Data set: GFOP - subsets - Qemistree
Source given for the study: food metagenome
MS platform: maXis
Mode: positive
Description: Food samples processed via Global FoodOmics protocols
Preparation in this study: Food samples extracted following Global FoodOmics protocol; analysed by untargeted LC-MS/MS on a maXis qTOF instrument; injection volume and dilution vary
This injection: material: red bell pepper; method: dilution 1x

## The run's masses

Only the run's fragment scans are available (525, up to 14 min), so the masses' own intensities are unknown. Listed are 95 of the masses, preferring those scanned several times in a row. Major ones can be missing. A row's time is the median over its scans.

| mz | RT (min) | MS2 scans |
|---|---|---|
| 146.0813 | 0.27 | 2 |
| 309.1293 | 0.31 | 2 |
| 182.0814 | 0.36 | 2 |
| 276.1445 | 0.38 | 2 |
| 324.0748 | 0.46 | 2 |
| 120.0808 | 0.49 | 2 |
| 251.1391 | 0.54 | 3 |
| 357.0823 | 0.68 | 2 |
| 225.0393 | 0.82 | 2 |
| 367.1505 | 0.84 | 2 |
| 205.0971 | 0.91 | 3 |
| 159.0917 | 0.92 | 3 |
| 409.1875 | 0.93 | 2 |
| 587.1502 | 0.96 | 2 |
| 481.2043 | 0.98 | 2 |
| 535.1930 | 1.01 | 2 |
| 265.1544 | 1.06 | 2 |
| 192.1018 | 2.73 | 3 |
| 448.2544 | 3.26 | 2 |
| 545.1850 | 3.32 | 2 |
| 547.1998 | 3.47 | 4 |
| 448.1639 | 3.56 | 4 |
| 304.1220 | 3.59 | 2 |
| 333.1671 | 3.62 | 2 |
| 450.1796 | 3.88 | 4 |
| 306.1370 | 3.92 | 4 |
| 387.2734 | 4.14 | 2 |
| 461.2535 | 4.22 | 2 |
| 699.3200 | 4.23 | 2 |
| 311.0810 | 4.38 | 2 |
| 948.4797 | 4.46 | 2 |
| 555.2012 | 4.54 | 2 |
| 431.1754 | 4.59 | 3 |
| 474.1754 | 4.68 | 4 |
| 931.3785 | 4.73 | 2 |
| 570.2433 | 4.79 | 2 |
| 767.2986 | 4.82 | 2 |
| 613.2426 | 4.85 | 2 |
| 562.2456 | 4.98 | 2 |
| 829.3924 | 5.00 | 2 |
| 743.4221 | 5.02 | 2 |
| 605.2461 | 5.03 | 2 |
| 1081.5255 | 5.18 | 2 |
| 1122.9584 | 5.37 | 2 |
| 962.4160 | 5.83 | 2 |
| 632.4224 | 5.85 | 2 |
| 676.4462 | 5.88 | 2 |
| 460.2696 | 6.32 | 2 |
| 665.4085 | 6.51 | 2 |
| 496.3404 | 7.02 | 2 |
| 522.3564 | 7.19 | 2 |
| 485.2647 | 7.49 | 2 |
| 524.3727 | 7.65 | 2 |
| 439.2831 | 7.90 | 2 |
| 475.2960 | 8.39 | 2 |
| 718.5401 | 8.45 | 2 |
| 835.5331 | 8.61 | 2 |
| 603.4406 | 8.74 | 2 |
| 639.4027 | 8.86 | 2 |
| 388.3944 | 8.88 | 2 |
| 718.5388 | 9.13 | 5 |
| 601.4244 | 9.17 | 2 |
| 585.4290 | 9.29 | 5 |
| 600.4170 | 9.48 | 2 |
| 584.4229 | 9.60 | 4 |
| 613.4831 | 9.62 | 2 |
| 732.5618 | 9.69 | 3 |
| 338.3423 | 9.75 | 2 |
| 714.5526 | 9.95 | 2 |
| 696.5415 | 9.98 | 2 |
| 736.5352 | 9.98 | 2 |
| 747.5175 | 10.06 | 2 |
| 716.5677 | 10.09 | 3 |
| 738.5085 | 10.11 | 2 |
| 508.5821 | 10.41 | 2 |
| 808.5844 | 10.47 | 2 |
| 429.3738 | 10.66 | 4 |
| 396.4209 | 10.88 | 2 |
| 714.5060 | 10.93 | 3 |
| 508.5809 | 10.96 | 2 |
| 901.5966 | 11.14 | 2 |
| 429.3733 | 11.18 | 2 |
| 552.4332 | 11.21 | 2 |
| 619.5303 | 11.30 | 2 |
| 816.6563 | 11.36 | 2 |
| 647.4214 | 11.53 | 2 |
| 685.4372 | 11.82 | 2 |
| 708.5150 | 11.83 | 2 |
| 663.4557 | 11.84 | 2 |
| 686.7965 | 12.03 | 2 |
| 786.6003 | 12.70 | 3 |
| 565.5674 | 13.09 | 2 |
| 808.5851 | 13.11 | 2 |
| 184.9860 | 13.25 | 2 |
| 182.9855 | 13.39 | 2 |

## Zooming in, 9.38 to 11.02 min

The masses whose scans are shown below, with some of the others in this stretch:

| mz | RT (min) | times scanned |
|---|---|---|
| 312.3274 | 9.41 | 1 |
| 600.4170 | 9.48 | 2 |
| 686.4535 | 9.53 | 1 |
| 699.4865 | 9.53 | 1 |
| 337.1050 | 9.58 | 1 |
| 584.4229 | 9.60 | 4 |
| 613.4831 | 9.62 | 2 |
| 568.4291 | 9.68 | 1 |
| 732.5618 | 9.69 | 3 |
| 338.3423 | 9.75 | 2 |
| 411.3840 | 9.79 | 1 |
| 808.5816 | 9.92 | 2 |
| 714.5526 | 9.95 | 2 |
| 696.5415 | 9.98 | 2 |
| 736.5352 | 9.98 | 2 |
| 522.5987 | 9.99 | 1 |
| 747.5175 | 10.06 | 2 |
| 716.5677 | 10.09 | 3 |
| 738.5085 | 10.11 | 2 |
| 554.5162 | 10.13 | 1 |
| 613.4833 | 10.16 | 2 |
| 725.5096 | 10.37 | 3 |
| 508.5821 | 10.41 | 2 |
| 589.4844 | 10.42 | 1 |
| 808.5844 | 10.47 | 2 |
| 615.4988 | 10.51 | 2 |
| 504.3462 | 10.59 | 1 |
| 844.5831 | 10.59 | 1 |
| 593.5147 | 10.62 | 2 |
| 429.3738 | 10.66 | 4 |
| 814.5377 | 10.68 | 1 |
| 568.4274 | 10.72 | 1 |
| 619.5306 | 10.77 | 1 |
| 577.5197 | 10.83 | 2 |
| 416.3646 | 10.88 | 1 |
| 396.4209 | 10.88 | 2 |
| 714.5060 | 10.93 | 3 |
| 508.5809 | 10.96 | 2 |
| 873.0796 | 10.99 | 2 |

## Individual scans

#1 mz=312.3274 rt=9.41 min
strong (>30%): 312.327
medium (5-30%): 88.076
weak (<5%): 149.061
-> The ion is C20H42NO+. (p = 1.00).
Peaks:
m/z 88.076 C4H10NO+
m/z 312.327 C20H42NO+ (precursor)

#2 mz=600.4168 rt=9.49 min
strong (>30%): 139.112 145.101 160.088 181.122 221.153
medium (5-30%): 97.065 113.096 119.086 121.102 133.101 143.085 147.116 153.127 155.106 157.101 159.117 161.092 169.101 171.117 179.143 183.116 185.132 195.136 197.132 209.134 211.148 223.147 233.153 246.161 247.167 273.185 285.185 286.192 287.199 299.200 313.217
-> Small ions: 171.117 C13H15+, 169.101 C13H13+, 159.117 C12H15+, 157.101 C12H13+, 145.101 C11H13+, 139.112 C9H15O+, 133.101 C10H13+, 121.102 C9H13+, 119.086 C9H11+, 113.096 C7H13O+, 97.065 C6H9O+.

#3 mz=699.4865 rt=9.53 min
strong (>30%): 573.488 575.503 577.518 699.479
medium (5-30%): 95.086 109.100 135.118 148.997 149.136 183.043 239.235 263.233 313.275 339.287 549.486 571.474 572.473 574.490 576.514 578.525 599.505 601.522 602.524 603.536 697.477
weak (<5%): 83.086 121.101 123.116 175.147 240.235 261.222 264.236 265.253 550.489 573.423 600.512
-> Small ions: 135.118 C10H15+, 95.086 C7H11+.

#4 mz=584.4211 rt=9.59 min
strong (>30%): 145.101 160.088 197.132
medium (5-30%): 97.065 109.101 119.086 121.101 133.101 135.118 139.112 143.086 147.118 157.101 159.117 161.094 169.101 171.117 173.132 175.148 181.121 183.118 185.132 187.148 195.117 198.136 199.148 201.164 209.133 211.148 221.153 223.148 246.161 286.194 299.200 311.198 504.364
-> Small ions: 171.117 C13H15+, 169.101 C13H13+, 159.117 C12H15+, 157.101 C12H13+, 145.101 C11H13+, 143.086 C11H11+, 139.112 C9H15O+, 135.118 C10H15+, 133.101 C10H13+, 121.101 C9H13+, 119.086 C9H11+, 109.101 C8H13+, 97.065 C6H9O+. Ranked ion formulas (unconfirmed): C38H54N3O2+ 0.19.

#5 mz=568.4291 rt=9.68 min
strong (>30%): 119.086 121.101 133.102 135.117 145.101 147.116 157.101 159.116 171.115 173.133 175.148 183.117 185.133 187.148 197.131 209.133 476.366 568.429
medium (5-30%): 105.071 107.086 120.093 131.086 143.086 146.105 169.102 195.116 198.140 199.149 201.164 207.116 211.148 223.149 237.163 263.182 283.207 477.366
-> Mass differences fit C3H9NO2 to 477.366. Small ions: 173.133 C13H17+, 169.102 C13H13+, 159.116 C12H15+, 157.101 C12H13+, 147.116 C11H15+, 145.101 C11H13+, 143.086 C11H11+, 135.117 C10H15+, 133.102 C10H13+, 131.086 C10H11+, 121.101 C9H13+, 119.086 C9H11+, 107.086 C8H11+, 105.071 C8H9+.

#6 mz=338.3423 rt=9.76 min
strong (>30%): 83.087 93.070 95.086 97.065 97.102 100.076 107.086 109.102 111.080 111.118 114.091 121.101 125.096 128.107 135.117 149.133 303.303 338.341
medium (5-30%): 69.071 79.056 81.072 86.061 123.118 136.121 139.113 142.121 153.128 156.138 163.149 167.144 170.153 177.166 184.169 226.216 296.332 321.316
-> Ion C22H44NO+, likely [M+H]+ of C22H43NO; structure open. (p = 0.97). Likely class: Fatty Acyls.
Peaks:
m/z 69.071 C5H9+
m/z 93.070 C7H9+
m/z 95.086 C7H11+
m/z 97.065 C6H9O+
m/z 97.102 C7H13+
m/z 100.076 C5H10NO+
m/z 107.086 C8H11+
m/z 109.102 C8H13+
m/z 111.080 C7H11O+
m/z 111.118 C8H15+
m/z 114.091 C6H12NO+
m/z 121.101 C9H13+
m/z 123.118 C9H15+
m/z 125.096 C8H13O+
m/z 128.107 C7H14NO+
m/z 135.117 C10H15+
m/z 149.133 C11H17+
m/z 153.128 C10H17O+
m/z 156.138 C9H18NO+
m/z 163.149 C12H19+
m/z 167.144 C11H19O+
m/z 184.169 C11H22NO+
m/z 296.332 C20H42N+ (C2H2O lost)
m/z 321.316 C22H41O+ (NH3 lost)
m/z 338.341 C22H44NO+ (precursor)

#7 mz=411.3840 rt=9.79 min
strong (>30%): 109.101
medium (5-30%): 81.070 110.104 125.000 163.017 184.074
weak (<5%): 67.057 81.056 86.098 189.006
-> Best ion formula, uncertain: C26H51O3+. A better scan would help confirm this. (p = 0.76).
Peaks:
m/z 81.070 C6H9+
m/z 109.101 C8H13+

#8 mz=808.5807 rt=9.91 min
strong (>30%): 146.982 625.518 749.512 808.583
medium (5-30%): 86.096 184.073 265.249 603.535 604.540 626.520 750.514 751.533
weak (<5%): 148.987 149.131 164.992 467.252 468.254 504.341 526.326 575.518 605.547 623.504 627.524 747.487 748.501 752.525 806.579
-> Ion C44H84NNaO8P+, likely [M+Na]+ of C44H84NO8P; structure open. (p = 0.70). Likely class: Glycerophospholipids.
Peaks:
m/z 86.096 C5H12N+
m/z 146.982 C2H5NaO4P+
m/z 164.992 C2H7NaO5P+
m/z 467.252 C23H41NaO6P+
m/z 504.341 C24H52NNaO6P+
m/z 749.512 C41H75NaO8P+ (C3H9N lost)

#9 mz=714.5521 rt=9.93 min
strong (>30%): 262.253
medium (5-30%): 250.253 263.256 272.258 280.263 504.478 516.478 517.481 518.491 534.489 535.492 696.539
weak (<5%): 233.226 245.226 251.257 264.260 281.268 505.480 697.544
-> Tentatively the lipid HexCer 34:2;O3 (C40H75NO9, [M+H]+). (p = 0.53).
Peaks:
m/z 245.226 C18H29+
m/z 250.253 C17H32N+
m/z 262.253 C18H32N+
m/z 272.258 C16H34NO2+
m/z 280.263 C18H34NO+
m/z 504.478 C33H62NO2+
m/z 516.478 C34H62NO2+
m/z 534.489 C34H64NO3+
m/z 696.539 C40H74NO8+ (H2O lost)

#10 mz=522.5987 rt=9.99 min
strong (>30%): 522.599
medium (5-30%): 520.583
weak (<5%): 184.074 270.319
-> The ion is C36H76N+.

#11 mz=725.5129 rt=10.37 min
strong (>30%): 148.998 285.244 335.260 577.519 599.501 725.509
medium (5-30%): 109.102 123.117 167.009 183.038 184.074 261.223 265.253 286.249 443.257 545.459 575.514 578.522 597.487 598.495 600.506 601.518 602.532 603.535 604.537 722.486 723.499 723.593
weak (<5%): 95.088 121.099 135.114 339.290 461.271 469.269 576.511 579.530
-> The ion is C41H74O8P+. A better scan would help confirm this.

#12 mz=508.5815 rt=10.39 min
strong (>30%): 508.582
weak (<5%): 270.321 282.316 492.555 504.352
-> The ion is C35H74N+.

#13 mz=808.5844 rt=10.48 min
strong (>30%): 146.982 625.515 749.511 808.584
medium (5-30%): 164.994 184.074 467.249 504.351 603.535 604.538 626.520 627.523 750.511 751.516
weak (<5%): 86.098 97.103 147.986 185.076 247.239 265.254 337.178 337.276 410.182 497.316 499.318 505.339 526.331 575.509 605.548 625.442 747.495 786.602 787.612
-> Ion C44H84NNaO8P+, likely [M+Na]+ of C44H84NO8P; structure open. (p = 0.70). Likely class: Glycerophospholipids.
Peaks:
m/z 146.982 C2H5NaO4P+
m/z 526.331 C28H49NO6P+
m/z 749.511 C41H75NaO8P+ (C3H9N lost)
m/z 808.584 C44H84NNaO8P+ (precursor)

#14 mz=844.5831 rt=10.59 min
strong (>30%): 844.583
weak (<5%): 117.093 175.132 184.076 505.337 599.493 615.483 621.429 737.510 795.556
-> Best ion formula, uncertain: C47H84NNaO8P+. This ion alone may not settle the call. (p = 0.87).
Peaks:
m/z 175.132 C9H19O3+
m/z 184.076 C12H10NO+
m/z 844.583 C47H84NNaO8P+ (precursor)

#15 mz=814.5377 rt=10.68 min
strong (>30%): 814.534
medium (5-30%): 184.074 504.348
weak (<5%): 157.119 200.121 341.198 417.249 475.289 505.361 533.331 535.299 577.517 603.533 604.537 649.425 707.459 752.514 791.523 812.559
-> The ion is C47H77NO8P+. (p = 0.95). Likely class: Glycerophospholipids. A better scan would help confirm this.
Peaks:
m/z 184.074 C5H15NO4P+
m/z 504.348 C33H46NO3+
m/z 577.517 C37H69O4+
m/z 603.533 C39H71O4+
m/z 752.514 C46H73O6P+•
m/z 814.534 C47H77NO8P+ (precursor)

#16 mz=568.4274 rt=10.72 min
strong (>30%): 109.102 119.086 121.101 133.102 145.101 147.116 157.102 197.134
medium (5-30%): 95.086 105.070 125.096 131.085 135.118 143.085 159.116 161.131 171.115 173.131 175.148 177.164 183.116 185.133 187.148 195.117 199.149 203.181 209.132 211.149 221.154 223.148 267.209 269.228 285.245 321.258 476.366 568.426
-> Small ions: 159.116 C12H15+, 157.102 C12H13+, 145.101 C11H13+, 143.085 C11H11+, 131.085 C10H11+, 125.096 C8H13O+, 121.101 C9H13+, 119.086 C9H11+, 109.102 C8H13+, 105.070 C8H9+, 95.086 C7H11+.

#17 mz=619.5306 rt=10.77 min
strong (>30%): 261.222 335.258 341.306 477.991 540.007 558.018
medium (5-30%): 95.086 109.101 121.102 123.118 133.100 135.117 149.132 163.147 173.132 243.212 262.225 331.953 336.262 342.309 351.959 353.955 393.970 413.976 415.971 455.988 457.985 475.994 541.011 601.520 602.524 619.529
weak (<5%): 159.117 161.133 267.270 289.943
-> The ion is C39H71O5+. Much of the strong signal is not assigned to this ion.

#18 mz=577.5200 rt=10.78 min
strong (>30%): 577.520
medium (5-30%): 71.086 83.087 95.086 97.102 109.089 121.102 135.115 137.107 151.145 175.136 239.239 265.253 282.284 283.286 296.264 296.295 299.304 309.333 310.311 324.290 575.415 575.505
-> Best ion formula, uncertain: C37H69O4+.

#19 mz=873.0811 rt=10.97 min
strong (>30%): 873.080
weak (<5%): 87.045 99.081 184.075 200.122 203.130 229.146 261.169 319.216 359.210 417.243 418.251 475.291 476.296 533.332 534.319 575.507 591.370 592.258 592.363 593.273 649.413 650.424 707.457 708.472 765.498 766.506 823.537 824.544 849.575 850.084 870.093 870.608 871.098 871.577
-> Small ions: 99.081 C6H11O+, 87.045 C4H7O2+.

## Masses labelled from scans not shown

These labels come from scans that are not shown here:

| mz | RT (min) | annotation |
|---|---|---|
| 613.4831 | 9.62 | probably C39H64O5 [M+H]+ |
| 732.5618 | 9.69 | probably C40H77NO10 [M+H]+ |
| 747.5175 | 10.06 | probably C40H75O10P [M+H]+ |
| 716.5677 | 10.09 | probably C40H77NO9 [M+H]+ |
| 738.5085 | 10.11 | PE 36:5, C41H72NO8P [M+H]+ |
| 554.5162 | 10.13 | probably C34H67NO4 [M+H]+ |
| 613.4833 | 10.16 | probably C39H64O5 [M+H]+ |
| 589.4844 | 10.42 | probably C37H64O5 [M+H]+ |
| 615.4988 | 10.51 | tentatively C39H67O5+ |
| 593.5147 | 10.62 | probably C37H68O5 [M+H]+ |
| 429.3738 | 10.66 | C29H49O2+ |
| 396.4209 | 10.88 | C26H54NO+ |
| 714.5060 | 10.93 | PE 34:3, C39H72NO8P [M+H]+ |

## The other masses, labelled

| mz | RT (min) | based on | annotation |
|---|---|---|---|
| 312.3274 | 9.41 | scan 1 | C20H42NO+ |
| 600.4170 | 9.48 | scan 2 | unknown |
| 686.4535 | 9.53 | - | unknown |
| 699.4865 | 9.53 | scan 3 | unknown |
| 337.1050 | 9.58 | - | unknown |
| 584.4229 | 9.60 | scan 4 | unknown |
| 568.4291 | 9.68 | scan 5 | unknown |
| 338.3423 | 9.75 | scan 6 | probably C22H43NO [M+H]+ |
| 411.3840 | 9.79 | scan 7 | tentatively C26H51O3+ |
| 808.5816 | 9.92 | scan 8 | probably C44H84NO8P [M+Na]+ |
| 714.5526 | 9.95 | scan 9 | tentatively HexCer 34:2;O3, C40H75NO9 [M+H]+ |
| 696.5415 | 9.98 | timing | probably [M+H-H2O]+ of the molecule that gives 714.5526 (tentatively HexCer 34:2;O3) |
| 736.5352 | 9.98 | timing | probably [M+Na]+ of the molecule that gives 714.5526 (tentatively HexCer 34:2;O3) |
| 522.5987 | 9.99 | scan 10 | probably C36H76N+ |
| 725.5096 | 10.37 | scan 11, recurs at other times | probably C41H74O8P+ (perhaps background, or a peak's tail) |
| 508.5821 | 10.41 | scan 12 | probably C35H74N+ |
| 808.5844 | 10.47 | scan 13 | probably C44H84NO8P [M+Na]+ |
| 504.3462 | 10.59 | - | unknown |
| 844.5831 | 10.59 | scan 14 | tentatively C47H84NNaO8P+ |
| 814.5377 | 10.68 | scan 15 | probably C47H77NO8P+ |
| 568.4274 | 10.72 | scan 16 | unknown |
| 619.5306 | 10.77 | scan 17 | probably C39H71O5+ (the spectrum may be mixed) |
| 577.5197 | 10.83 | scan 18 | tentatively C37H69O4+ |
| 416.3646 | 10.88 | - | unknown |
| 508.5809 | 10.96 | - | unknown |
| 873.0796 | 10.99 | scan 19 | unknown |

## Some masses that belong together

- At 9.95 min, 3 masses probably come from one molecule, tentatively HexCer 34:2;O3 (C40H75NO9): 714.5526 [M+H]+, 736.5352 [M+Na]+ and 696.5415 [M+H-H2O]+.